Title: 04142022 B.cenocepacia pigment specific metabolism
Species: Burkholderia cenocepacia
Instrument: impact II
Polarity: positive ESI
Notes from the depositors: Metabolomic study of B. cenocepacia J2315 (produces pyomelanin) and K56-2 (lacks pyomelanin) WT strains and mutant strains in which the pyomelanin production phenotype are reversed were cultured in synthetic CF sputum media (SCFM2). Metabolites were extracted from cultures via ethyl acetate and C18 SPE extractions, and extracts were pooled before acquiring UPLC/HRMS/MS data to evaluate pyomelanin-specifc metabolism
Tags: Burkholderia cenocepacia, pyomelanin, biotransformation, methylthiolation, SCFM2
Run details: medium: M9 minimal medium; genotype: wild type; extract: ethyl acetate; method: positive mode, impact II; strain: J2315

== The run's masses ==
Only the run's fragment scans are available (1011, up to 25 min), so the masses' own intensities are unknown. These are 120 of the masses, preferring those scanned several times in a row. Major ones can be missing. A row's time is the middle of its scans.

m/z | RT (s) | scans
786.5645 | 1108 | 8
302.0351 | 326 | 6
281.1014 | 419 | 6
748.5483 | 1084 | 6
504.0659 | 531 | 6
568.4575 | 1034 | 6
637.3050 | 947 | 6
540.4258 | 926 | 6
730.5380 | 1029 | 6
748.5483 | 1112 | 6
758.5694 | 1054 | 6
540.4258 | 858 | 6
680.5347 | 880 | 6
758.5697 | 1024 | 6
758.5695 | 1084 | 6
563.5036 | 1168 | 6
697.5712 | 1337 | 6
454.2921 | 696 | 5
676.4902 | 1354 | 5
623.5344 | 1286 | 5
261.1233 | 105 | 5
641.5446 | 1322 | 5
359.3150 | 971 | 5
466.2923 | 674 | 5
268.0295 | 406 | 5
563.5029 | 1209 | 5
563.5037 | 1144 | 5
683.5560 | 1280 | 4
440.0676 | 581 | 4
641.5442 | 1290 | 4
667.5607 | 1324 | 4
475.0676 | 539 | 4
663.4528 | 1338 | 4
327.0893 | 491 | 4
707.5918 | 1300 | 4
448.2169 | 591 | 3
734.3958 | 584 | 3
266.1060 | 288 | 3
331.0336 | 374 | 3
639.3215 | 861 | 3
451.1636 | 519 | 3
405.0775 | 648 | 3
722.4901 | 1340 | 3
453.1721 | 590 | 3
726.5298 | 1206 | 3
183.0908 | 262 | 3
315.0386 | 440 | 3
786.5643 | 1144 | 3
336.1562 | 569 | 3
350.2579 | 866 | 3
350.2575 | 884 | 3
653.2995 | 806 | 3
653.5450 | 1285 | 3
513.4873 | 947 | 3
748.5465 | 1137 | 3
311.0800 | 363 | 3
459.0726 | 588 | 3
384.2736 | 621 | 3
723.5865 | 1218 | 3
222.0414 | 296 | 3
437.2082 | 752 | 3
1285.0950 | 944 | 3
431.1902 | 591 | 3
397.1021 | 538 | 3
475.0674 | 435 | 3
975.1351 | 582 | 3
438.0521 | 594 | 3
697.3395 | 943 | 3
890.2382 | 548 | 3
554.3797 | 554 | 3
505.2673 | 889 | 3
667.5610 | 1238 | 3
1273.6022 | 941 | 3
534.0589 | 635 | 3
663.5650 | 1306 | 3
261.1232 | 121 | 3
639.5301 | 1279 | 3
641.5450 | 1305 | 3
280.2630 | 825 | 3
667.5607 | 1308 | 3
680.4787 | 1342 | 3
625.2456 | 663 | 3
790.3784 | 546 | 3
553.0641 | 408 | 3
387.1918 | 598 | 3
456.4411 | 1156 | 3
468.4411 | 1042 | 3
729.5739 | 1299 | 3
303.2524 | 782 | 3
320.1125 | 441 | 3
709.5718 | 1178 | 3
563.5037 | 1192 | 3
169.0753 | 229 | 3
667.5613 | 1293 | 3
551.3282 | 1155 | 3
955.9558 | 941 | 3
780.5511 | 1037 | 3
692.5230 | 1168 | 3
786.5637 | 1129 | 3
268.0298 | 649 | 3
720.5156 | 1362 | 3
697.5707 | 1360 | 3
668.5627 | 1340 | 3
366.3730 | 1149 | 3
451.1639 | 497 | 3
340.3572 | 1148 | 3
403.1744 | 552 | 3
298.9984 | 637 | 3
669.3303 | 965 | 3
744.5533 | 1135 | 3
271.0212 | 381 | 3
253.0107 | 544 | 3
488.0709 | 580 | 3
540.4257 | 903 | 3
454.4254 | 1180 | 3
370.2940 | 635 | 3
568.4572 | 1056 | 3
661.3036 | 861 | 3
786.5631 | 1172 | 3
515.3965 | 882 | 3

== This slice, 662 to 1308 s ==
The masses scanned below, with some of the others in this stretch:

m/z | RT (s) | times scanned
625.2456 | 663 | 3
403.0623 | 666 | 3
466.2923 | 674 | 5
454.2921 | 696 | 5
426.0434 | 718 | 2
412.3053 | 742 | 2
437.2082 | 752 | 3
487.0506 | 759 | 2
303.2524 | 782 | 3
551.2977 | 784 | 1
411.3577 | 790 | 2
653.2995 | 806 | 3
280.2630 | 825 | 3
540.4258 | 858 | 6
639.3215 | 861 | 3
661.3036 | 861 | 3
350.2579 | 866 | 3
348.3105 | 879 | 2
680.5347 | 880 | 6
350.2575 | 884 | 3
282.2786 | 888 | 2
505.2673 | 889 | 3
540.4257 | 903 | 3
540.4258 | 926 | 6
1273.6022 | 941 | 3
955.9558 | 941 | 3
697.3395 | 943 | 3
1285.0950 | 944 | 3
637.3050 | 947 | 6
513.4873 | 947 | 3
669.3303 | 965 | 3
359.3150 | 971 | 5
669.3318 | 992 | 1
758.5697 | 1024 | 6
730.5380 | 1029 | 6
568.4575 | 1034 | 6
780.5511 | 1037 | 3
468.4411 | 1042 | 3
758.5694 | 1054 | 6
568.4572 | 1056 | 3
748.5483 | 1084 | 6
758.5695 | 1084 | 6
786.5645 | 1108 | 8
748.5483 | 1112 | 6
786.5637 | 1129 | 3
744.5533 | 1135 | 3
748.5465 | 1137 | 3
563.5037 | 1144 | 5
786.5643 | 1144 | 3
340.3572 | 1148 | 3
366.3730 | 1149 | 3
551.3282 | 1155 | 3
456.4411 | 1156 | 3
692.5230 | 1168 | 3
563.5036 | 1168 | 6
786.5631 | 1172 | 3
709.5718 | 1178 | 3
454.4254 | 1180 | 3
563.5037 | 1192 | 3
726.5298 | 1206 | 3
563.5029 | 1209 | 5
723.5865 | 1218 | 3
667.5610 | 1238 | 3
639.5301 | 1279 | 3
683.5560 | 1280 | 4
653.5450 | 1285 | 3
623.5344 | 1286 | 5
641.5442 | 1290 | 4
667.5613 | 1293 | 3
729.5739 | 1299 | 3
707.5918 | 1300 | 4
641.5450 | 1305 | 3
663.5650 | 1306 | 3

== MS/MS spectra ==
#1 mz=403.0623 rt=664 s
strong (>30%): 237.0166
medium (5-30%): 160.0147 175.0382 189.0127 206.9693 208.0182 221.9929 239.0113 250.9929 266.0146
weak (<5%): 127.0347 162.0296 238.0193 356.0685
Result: Formula candidates: C15H19N2O7S2+, score 0.24. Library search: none.

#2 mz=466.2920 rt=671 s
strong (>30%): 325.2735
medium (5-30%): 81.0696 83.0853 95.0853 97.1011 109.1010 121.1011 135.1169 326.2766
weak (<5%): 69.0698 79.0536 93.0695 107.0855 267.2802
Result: Level 3: LPE 17:1 | C22H44NO7P | [M+H]+.
Annotated peaks:
- m/z 69.0698 C5H9+
- m/z 81.0696 C6H9+
- m/z 83.0853 C6H11+
- m/z 93.0695 C7H9+
- m/z 95.0853 C7H11+
- m/z 97.1011 C7H13+
- m/z 107.0855 C8H11+
- m/z 109.1010 C8H13+
- m/z 121.1011 C9H13+
- m/z 135.1169 C10H15+
- m/z 325.2735 C20H37O3+

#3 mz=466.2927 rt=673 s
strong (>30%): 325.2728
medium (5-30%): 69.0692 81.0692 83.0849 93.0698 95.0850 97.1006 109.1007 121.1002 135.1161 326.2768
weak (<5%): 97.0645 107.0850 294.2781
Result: lysophosphatidylethanolamine; LPE 17:1; C22H44NO7P; [M+H]+. Double-bond position and branching are not determined.
Annotated peaks:
- m/z 69.0692 C5H9+
- m/z 81.0692 C6H9+
- m/z 83.0849 C6H11+
- m/z 93.0698 C7H9+
- m/z 95.0850 C7H11+
- m/z 97.1006 C7H13+
- m/z 107.0850 C8H11+
- m/z 109.1007 C8H13+
- m/z 121.1002 C9H13+
- m/z 135.1161 C10H15+
- m/z 294.2781 C19H36NO+
- m/z 325.2728 C20H37O3+

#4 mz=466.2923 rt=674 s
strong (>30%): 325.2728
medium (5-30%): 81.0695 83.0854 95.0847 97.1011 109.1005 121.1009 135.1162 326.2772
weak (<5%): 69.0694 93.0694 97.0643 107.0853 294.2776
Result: [M+H]+ of LPE 17:1, C22H44NO7P (rule-based lipid annotation).
Annotated peaks:
- m/z 81.0695 C6H9+
- m/z 83.0854 C6H11+
- m/z 93.0694 C7H9+
- m/z 95.0847 C7H11+
- m/z 97.1011 C7H13+
- m/z 109.1005 C8H13+
- m/z 121.1009 C9H13+
- m/z 135.1162 C10H15+
- m/z 325.2728 C20H37O3+

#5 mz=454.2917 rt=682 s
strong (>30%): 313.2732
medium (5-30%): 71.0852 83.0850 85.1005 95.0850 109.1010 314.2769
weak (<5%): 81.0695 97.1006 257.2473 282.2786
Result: lysophosphatidylethanolamine; LPE 16:0; C21H44NO7P; [M+H]+.
Annotated peaks:
- m/z 71.0852 C5H11+
- m/z 83.0850 C6H11+
- m/z 85.1005 C6H13+
- m/z 95.0850 C7H11+
- m/z 109.1010 C8H13+
- m/z 282.2786 C18H36NO+
- m/z 313.2732 C19H37O3+

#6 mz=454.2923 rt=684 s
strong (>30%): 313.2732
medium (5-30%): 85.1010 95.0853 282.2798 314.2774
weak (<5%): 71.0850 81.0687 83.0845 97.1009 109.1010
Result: lysophosphatidylethanolamine; LPE 16:0; C21H44NO7P; [M+H]+. The spectrum gives chain length, not branching or attachment site.
Annotated peaks:
- m/z 71.0850 C5H11+
- m/z 81.0687 C6H9+
- m/z 85.1010 C6H13+
- m/z 95.0853 C7H11+
- m/z 282.2798 C18H36NO+
- m/z 313.2732 C19H37O3+

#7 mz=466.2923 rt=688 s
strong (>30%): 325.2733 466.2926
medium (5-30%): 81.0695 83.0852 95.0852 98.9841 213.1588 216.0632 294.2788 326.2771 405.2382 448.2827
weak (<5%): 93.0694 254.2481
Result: lysophosphatidylethanolamine; LPE 17:1; C22H44NO7P; [M+H]+.
Annotated peaks:
- m/z 81.0695 C6H9+
- m/z 83.0852 C6H11+
- m/z 93.0694 C7H9+
- m/z 95.0852 C7H11+
- m/z 98.9841 H4O4P+
- m/z 216.0632 C5H15NO6P+
- m/z 254.2481 C16H32NO+
- m/z 294.2788 C19H36NO+
- m/z 325.2733 C20H37O3+
- m/z 405.2382 C20H38O6P+ (loss of C2H7NO)
- m/z 448.2827 C22H43NO6P+ (loss of H2O)
- m/z 466.2926 precursor

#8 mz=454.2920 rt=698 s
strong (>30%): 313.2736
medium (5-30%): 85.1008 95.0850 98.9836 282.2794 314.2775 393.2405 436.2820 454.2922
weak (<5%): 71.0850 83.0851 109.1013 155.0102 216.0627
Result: [M+H]+ of LPE 16:0, C21H44NO7P (rule-based lipid annotation).
Annotated peaks:
- m/z 85.1008 C6H13+
- m/z 95.0850 C7H11+
- m/z 98.9836 H4O4P+
- m/z 109.1013 C8H13+
- m/z 155.0102 C3H8O5P+
- m/z 216.0627 C5H15NO6P+
- m/z 282.2794 C18H36NO+
- m/z 313.2736 C19H37O3+
- m/z 393.2405 C19H38O6P+ (loss of C2H7NO)
- m/z 436.2820 C21H43NO6P+ (loss of H2O)
- m/z 454.2922 precursor

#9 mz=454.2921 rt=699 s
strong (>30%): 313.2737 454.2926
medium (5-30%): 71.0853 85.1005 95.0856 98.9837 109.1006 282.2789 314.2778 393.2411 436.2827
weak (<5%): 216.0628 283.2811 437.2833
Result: Level 3: LPE 16:0 | C21H44NO7P | [M+H]+. The spectrum gives chain length, not branching or attachment site.
Annotated peaks:
- m/z 71.0853 C5H11+
- m/z 85.1005 C6H13+
- m/z 95.0856 C7H11+
- m/z 98.9837 H4O4P+
- m/z 109.1006 C8H13+
- m/z 216.0628 C5H15NO6P+
- m/z 282.2789 C18H36NO+
- m/z 313.2737 C19H37O3+
- m/z 393.2411 C19H38O6P+ (loss of C2H7NO)
- m/z 436.2827 C21H43NO6P+ (loss of H2O)
- m/z 454.2926 precursor

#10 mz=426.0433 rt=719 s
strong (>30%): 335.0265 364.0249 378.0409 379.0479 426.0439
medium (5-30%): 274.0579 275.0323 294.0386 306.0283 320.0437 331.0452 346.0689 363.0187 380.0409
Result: Losses from the precursor: CH4S to 378.0409. Formula candidates: C12H16N3O12S+, score 0.26; C16H16N3O7S2+, score 0.14. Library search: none.

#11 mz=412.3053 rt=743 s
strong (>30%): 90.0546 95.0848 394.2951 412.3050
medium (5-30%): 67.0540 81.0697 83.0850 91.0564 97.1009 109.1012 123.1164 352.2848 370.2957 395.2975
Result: The ion is C23H42NO5+. Estimated probability 0.99.
Annotated peaks:
- m/z 67.0540 C5H7+
- m/z 81.0697 C6H9+
- m/z 83.0850 C6H11+
- m/z 90.0546 C3H8NO2+
- m/z 95.0848 C7H11+
- m/z 97.1009 C7H13+
- m/z 109.1012 C8H13+
- m/z 123.1164 C9H15+
- m/z 352.2848 C21H38NO3+ (loss of C2H4O2)
- m/z 370.2957 C21H40NO4+ (loss of C2H2O)
- m/z 394.2951 C23H40NO4+ (loss of H2O)
- m/z 412.3050 precursor

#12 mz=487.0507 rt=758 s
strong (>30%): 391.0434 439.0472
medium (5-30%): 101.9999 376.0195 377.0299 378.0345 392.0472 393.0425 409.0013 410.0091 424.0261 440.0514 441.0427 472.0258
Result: Losses from the precursor: CH2O2 to 441.0427, CH4S to 439.0472. Formula candidates: C14H21N2O13P2+, score 0.09. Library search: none.

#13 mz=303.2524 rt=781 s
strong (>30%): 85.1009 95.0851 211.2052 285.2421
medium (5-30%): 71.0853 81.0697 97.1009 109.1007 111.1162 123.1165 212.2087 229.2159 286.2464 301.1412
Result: [M+H]+ of C17H34O4. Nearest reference: MG 14:0; the fit is partial. Belongs to monoacylglycerol.
Annotated peaks:
- m/z 71.0853 C5H11+
- m/z 81.0697 C6H9+
- m/z 85.1009 C6H13+
- m/z 95.0851 C7H11+
- m/z 97.1009 C7H13+
- m/z 109.1007 C8H13+
- m/z 111.1162 C8H15+
- m/z 123.1165 C9H15+
- m/z 211.2052 C14H27O+ (loss of C3H8O3)
- m/z 229.2159 C14H29O2+ (loss of C3H6O2)
- m/z 285.2421 C17H33O3+ (loss of H2O)

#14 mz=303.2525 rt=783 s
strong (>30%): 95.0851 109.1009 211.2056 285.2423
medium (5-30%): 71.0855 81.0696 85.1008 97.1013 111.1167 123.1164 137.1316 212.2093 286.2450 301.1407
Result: Lipid MG 14:0 (C17H34O4, [M+H]+), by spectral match. (monoacylglycerol).
Annotated peaks:
- m/z 71.0855 C5H11+
- m/z 81.0696 C6H9+
- m/z 85.1008 C6H13+
- m/z 95.0851 C7H11+
- m/z 97.1013 C7H13+
- m/z 109.1009 C8H13+
- m/z 111.1167 C8H15+
- m/z 123.1164 C9H15+
- m/z 137.1316 C10H17+
- m/z 211.2056 C14H27O+ (loss of C3H8O3)
- m/z 285.2423 C17H33O3+ (loss of H2O)

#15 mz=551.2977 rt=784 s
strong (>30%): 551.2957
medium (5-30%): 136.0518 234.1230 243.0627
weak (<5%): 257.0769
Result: C31H44NaO7+; most likely C31H44O7 as [M+Na]+. No structure assigned. Estimated probability 0.71.
Annotated peaks:
- m/z 136.0518 C8H8O2+•
- m/z 243.0627 C12H12NaO4+
- m/z 257.0769 C13H14NaO4+
- m/z 551.2957 precursor

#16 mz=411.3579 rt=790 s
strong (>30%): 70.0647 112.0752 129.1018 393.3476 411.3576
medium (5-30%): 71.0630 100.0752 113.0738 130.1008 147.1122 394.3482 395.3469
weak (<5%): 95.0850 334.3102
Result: C24H47N2O3+; most likely C24H46N2O3 as [M+H]+. No structure assigned. Estimated probability 0.72.
Annotated peaks:
- m/z 70.0647 C4H8N+
- m/z 100.0752 C5H10NO+
- m/z 112.0752 C6H10NO+
- m/z 129.1018 C6H13N2O+
- m/z 147.1122 C6H15N2O2+
- m/z 334.3102 C22H40NO+ (loss of C2H7NO2)
- m/z 393.3476 C24H45N2O2+ (loss of H2O)
- m/z 411.3576 precursor

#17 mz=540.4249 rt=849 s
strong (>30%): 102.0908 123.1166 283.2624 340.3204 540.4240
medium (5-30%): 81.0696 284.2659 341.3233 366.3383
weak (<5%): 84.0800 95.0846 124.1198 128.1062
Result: C31H58NO6+; most likely C31H57NO6 as [M+H]+. No structure assigned. Estimated probability 0.95. Likely class: Fatty Acyls.
Structure candidates for C31H57NO6 [M+H]+, most likely first:
- CCCCCCCCCCCCCCCC(=O)OCCN1C(C)(C)CC(OC(=O)CCC(=O)O)CC1(C)C (in silico) 23%
- something else 77%
Annotated peaks:
- m/z 81.0696 C6H9+
- m/z 84.0800 C5H10N+
- m/z 95.0846 C7H11+
- m/z 102.0908 C5H12NO+
- m/z 123.1166 C9H15+
- m/z 128.1062 C7H14NO+
- m/z 283.2624 C18H35O2+
- m/z 340.3204 C21H42NO2+
- m/z 540.4240 precursor

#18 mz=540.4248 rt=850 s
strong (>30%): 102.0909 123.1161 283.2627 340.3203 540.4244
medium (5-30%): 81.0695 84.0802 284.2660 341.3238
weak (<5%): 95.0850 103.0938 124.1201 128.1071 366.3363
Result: C31H58NO6+; most likely C31H57NO6 as [M+H]+. No structure assigned. Estimated probability 0.95. Likely class: Fatty Acyls.
Structure candidates for C31H57NO6 [M+H]+, most likely first:
- CCCCCCCCCCCCCCCC(=O)OCCN1C(C)(C)CC(OC(=O)CCC(=O)O)CC1(C)C (in silico) 23%
- something else 77%
Annotated peaks:
- m/z 81.0695 C6H9+
- m/z 84.0802 C5H10N+
- m/z 95.0850 C7H11+
- m/z 102.0909 C5H12NO+
- m/z 123.1161 C9H15+
- m/z 128.1071 C7H14NO+
- m/z 283.2627 C18H35O2+
- m/z 340.3203 C21H42NO2+
- m/z 366.3363 C23H44NO2+
- m/z 540.4244 precursor

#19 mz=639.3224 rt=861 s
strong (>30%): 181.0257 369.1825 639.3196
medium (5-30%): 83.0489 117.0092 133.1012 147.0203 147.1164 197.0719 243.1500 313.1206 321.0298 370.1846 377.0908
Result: Low-mass fragments fit 147.1164 C11H15+, 133.1012 C10H13+. Formula: undetermined. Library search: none.

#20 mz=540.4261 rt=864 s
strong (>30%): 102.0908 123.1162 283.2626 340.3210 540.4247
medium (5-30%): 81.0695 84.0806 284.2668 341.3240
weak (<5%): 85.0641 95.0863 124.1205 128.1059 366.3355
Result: C31H58NO6+; most likely C31H57NO6 as [M+H]+. No structure assigned. Estimated probability 0.95. Likely class: Fatty Acyls.
Structure candidates for C31H57NO6 [M+H]+, most likely first:
- CCCCCCCCCCCCCCCC(=O)OCCN1C(C)(C)CC(OC(=O)CCC(=O)O)CC1(C)C (in silico) 23%
- something else 77%
Annotated peaks:
- m/z 81.0695 C6H9+
- m/z 84.0806 C5H10N+
- m/z 85.0641 C5H9O+
- m/z 102.0908 C5H12NO+
- m/z 123.1162 C9H15+
- m/z 128.1059 C7H14NO+
- m/z 283.2626 C18H35O2+
- m/z 340.3210 C21H42NO2+
- m/z 366.3355 C23H44NO2+
- m/z 540.4247 precursor

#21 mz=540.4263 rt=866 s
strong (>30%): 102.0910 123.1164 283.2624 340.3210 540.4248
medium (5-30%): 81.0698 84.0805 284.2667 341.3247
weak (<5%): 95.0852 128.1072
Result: C31H58NO6+; most likely C31H57NO6 as [M+H]+. No structure assigned. Estimated probability 0.95. Likely class: Fatty Acyls.
Structure candidates for C31H57NO6 [M+H]+, most likely first:
- CCCCCCCCCCCCCCCC(=O)OCCN1C(C)(C)CC(OC(=O)CCC(=O)O)CC1(C)C (in silico) 23%
- something else 77%
Annotated peaks:
- m/z 81.0698 C6H9+
- m/z 84.0805 C5H10N+
- m/z 95.0852 C7H11+
- m/z 102.0910 C5H12NO+
- m/z 123.1164 C9H15+
- m/z 128.1072 C7H14NO+
- m/z 283.2624 C18H35O2+
- m/z 340.3210 C21H42NO2+
- m/z 540.4248 precursor

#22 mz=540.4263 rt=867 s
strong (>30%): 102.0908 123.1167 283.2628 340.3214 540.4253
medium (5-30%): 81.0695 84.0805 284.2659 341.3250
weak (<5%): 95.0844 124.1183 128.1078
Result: C31H58NO6+; most likely C31H57NO6 as [M+H]+. No structure assigned. Estimated probability 0.95. Likely class: Fatty Acyls.
Structure candidates for C31H57NO6 [M+H]+, most likely first:
- CCCCCCCCCCCCCCCC(=O)OCCN1C(C)(C)CC(OC(=O)CCC(=O)O)CC1(C)C (in silico) 23%
- something else 77%
Annotated peaks:
- m/z 81.0695 C6H9+
- m/z 84.0805 C5H10N+
- m/z 95.0844 C7H11+
- m/z 102.0908 C5H12NO+
- m/z 123.1167 C9H15+
- m/z 283.2628 C18H35O2+
- m/z 340.3214 C21H42NO2+
- m/z 540.4253 precursor

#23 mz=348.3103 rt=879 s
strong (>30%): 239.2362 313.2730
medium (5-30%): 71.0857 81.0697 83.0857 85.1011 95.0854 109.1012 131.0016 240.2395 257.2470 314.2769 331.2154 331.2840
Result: Lipid MG 16:0 (C19H38O4, [M+NH4]+), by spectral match. Class: monoacylglycerol.
Annotated peaks:
- m/z 71.0857 C5H11+
- m/z 81.0697 C6H9+
- m/z 83.0857 C6H11+
- m/z 85.1011 C6H13+
- m/z 95.0854 C7H11+
- m/z 109.1012 C8H13+
- m/z 239.2362 C16H31O+
- m/z 257.2470 C16H33O2+ (loss of C3H9NO2)
- m/z 313.2730 C19H37O3+ (loss of H2O + NH3)
- m/z 331.2840 C19H39O4+ (loss of NH3)

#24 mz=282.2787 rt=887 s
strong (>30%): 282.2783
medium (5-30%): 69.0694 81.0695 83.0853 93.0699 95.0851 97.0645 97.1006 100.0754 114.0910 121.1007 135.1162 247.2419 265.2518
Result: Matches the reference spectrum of FA 18:1 amide: C18H35NO, ion [M+H]+.
Annotated peaks:
- m/z 81.0695 C6H9+
- m/z 83.0853 C6H11+
- m/z 93.0699 C7H9+
- m/z 95.0851 C7H11+
- m/z 97.0645 C6H9O+
- m/z 97.1006 C7H13+
- m/z 100.0754 C5H10NO+
- m/z 114.0910 C6H12NO+
- m/z 121.1007 C9H13+
- m/z 135.1162 C10H15+
- m/z 247.2419 C18H31+ (loss of H2O + NH3)
- m/z 265.2518 C18H33O+ (loss of NH3)
- m/z 282.2783 precursor

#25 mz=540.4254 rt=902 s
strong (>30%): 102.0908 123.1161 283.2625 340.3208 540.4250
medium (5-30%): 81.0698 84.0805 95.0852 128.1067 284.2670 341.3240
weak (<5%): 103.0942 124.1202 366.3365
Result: C31H58NO6+; most likely C31H57NO6 as [M+H]+. No structure assigned. Estimated probability 0.95. Likely class: Fatty Acyls.
Structure candidates for C31H57NO6 [M+H]+, most likely first:
- CCCCCCCCCCCCCCCC(=O)OCCN1C(C)(C)CC(OC(=O)CCC(=O)O)CC1(C)C (in silico) 23%
- something else 77%
Annotated peaks:
- m/z 81.0698 C6H9+
- m/z 84.0805 C5H10N+
- m/z 95.0852 C7H11+
- m/z 102.0908 C5H12NO+
- m/z 123.1161 C9H15+
- m/z 128.1067 C7H14NO+
- m/z 283.2625 C18H35O2+
- m/z 340.3208 C21H42NO2+
- m/z 366.3365 C23H44NO2+
- m/z 540.4250 precursor

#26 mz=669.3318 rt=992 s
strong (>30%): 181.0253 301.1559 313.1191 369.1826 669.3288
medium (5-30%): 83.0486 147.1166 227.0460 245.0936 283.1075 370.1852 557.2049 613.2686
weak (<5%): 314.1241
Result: Best ion formula, uncertain: C34H55O9P2+. Estimated probability 0.57.
Annotated peaks:
- m/z 83.0486 C5H7O+
- m/z 147.1166 C11H15+
- m/z 181.0253 C5H10O5P+
- m/z 227.0460 C10H12O4P+
- m/z 245.0936 C11H18O4P+
- m/z 283.1075 C14H20O4P+
- m/z 313.1191 C15H22O5P+
- m/z 369.1826 C19H30O5P+
- m/z 557.2049 C26H39O9P2+
- m/z 613.2686 C30H47O9P2+ (loss of C4H8)
- m/z 669.3288 precursor

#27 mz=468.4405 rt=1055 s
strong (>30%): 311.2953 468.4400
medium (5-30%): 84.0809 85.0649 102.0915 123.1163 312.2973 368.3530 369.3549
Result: Tentatively CCCCCCCCCCCCCCCCCC(=O)OCCN1C(C)(C)CC(O)CC1(C)C or a related isomer (C29H57NO3, [M+H]+). Estimated probability 0.52.
Structure candidates for C29H57NO3 [M+H]+, most likely first:
- CCCCCCCCCCCCCCCCCC(=O)OCCN1C(C)(C)CC(O)CC1(C)C 36%
- something else 64%
Annotated peaks:
- m/z 84.0809 C5H10N+
- m/z 85.0649 C5H9O+
- m/z 102.0915 C5H12NO+
- m/z 123.1163 C9H15+
- m/z 311.2953 C20H39O2+
- m/z 368.3530 C23H46NO2+
- m/z 468.4400 precursor

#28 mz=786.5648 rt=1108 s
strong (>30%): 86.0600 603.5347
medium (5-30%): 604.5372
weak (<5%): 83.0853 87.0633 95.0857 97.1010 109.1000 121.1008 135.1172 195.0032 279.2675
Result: Tentatively CCCCCCCCC=CCCCCCCCC(=O)OCC(COP(=O)(O)OCCNC(C)=O)OC(=O)CCCCCCCC=CCCCCCCCC or a related isomer (C43H80NO9P, [M+H]+). Estimated probability 0.58.
Annotated peaks:
- m/z 83.0853 C6H11+
- m/z 86.0600 C4H8NO+
- m/z 95.0857 C7H11+
- m/z 121.1008 C9H13+
- m/z 603.5347 C39H71O4+

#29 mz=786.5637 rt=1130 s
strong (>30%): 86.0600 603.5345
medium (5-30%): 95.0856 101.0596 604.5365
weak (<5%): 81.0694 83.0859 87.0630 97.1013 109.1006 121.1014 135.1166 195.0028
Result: Tentatively CCCCCCCCC=CCCCCCCCC(=O)OCC(COP(=O)(O)OCCNC(C)=O)OC(=O)CCCCCCCC=CCCCCCCCC or a related isomer (C43H80NO9P, [M+H]+). Estimated probability 0.58.
Annotated peaks:
- m/z 86.0600 C4H8NO+
- m/z 95.0856 C7H11+
- m/z 101.0596 C5H9O2+
- m/z 603.5345 C39H71O4+

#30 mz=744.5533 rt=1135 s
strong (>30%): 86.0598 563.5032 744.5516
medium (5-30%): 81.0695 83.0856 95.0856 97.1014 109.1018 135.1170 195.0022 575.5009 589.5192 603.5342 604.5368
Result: Likely the lipid PE 36:2 (C41H78NO8P, [M+H]+). Estimated probability 0.86.
Annotated peaks:
- m/z 81.0695 C6H9+
- m/z 83.0856 C6H11+
- m/z 86.0598 C4H8NO+
- m/z 95.0856 C7H11+
- m/z 97.1014 C7H13+
- m/z 109.1018 C8H13+
- m/z 135.1170 C10H15+
- m/z 563.5032 C36H67O4+
- m/z 575.5009 C37H67O4+
- m/z 589.5192 C38H69O4+
- m/z 603.5342 C39H71O4+
- m/z 744.5516 precursor

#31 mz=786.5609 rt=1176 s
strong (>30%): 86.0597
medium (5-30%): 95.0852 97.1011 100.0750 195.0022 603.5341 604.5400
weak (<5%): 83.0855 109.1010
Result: Tentatively CCCCCCCCC=CCCCCCCCC(=O)OCC(COP(=O)(O)OCCNC(C)=O)OC(=O)CCCCCCCC=CCCCCCCCC or a related isomer (C43H80NO9P, [M+H]+). Estimated probability 0.58.
Annotated peaks:
- m/z 83.0855 C6H11+
- m/z 86.0597 C4H8NO+
- m/z 95.0852 C7H11+
- m/z 97.1011 C7H13+
- m/z 100.0750 C5H10NO+
- m/z 109.1010 C8H13+
- m/z 603.5341 C39H71O4+

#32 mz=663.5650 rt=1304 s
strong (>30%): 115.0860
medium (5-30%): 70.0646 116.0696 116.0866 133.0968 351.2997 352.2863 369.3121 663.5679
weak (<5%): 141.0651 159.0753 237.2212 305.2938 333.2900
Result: C40H75N2O5+; most likely C40H74N2O5 as [M+H]+. No structure assigned. Estimated probability 0.94.
Structure candidates for C40H74N2O5 [M+H]+, most likely first:
- CCCCCCCC=CCCCCCCCC(=O)OC(C=CCCCCCCCC)CCCCCCC(=O)NC(CCCN)C(=O)O 8%
- CCCCCC=CCC=CCCCCCCCC(=O)OC(CCCCCCCC)CCCCCCCC(=O)NC(CCCN)C(=O)O 4%
- CCCCCC=CCC=CCCCCCCCCCCCC(=O)OC(CCCCCC)CCCCCC(=O)NC(CCCN)C(=O)O 3%
- something else 85%
Annotated peaks:
- m/z 70.0646 C4H8N+
- m/z 115.0860 C5H11N2O+
- m/z 116.0696 C5H10NO2+
- m/z 133.0968 C5H13N2O2+
- m/z 333.2900 C21H37N2O+
- m/z 351.2997 C21H39N2O2+
- m/z 352.2863 C24H36N2+•
- m/z 369.3121 C21H41N2O3+
- m/z 663.5679 precursor

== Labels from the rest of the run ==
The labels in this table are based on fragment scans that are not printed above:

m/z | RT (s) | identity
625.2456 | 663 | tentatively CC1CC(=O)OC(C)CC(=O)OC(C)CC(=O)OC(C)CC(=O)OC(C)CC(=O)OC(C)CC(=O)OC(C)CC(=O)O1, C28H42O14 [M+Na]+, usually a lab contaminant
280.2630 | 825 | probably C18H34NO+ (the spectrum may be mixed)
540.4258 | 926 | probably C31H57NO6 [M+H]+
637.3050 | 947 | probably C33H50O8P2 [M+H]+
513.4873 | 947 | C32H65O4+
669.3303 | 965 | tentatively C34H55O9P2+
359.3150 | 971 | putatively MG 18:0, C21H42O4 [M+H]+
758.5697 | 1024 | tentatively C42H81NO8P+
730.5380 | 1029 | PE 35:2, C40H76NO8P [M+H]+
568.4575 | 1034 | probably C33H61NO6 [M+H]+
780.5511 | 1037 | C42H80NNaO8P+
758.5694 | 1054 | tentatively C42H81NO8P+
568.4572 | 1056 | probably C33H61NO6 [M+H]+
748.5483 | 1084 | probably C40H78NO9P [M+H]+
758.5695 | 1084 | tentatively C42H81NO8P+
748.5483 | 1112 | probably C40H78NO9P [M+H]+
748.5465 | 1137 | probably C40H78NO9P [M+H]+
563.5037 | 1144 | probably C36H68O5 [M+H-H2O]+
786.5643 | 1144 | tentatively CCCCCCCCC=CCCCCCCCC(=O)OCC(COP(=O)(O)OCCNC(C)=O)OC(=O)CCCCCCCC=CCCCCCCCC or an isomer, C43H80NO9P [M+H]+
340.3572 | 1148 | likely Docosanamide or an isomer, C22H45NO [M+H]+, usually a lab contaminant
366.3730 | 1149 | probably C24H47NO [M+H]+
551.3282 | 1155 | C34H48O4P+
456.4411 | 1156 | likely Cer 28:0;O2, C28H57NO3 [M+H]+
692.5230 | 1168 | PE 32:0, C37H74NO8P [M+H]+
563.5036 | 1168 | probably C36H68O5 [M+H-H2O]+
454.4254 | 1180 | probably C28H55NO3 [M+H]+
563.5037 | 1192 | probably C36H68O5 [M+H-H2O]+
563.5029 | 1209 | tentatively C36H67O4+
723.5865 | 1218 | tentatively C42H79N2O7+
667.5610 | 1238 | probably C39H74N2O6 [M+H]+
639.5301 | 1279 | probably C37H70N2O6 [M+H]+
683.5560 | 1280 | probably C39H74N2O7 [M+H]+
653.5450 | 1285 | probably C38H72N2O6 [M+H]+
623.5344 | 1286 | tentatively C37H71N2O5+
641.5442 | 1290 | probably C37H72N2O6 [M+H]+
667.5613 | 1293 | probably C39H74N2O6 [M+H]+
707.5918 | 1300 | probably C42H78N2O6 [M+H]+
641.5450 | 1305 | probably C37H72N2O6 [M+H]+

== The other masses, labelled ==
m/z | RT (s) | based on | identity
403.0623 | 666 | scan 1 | unknown
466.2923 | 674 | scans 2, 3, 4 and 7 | LPE 17:1, C22H44NO7P [M+H]+
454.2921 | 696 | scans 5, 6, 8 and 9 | LPE 16:0, C21H44NO7P [M+H]+
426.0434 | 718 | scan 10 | unknown
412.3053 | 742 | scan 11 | C23H42NO5+
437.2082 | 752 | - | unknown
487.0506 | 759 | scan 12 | unknown
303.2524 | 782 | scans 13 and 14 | putatively MG 14:0, C17H34O4 [M+H]+
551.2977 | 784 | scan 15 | probably C31H44O7 [M+Na]+
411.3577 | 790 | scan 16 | probably C24H46N2O3 [M+H]+
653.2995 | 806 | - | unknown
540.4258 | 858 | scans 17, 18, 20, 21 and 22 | probably C31H57NO6 [M+H]+
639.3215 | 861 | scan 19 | unknown
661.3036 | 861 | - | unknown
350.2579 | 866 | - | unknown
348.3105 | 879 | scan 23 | putatively MG 16:0, C19H38O4 [M+NH4]+
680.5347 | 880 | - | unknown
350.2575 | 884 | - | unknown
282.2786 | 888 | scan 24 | putatively FA 18:1 amide, C18H35NO [M+H]+, usually a lab contaminant
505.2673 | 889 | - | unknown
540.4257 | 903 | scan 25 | probably C31H57NO6 [M+H]+
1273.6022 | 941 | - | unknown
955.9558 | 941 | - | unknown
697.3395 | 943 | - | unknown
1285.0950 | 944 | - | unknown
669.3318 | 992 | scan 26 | tentatively C34H55O9P2+
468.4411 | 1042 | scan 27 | tentatively CCCCCCCCCCCCCCCCCC(=O)OCCN1C(C)(C)CC(O)CC1(C)C or an isomer, C29H57NO3 [M+H]+, usually a lab contaminant
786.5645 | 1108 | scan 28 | tentatively CCCCCCCCC=CCCCCCCCC(=O)OCC(COP(=O)(O)OCCNC(C)=O)OC(=O)CCCCCCCC=CCCCCCCCC or an isomer, C43H80NO9P [M+H]+
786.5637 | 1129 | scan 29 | tentatively CCCCCCCCC=CCCCCCCCC(=O)OCC(COP(=O)(O)OCCNC(C)=O)OC(=O)CCCCCCCC=CCCCCCCCC or an isomer, C43H80NO9P [M+H]+
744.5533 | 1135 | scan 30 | likely PE 36:2, C41H78NO8P [M+H]+
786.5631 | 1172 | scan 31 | tentatively CCCCCCCCC=CCCCCCCCC(=O)OCC(COP(=O)(O)OCCNC(C)=O)OC(=O)CCCCCCCC=CCCCCCCCC or an isomer, C43H80NO9P [M+H]+
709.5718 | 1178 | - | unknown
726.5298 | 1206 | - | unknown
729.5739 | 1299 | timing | probably [M+Na]+ of the molecule that gives 707.5918 (C42H78N2O6)
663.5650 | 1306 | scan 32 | probably C40H74N2O5 [M+H]+

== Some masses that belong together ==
- At 1300 s, 2 masses probably come from one molecule, C42H78N2O6: 707.5918 [M+H]+ and 729.5739 [M+Na]+.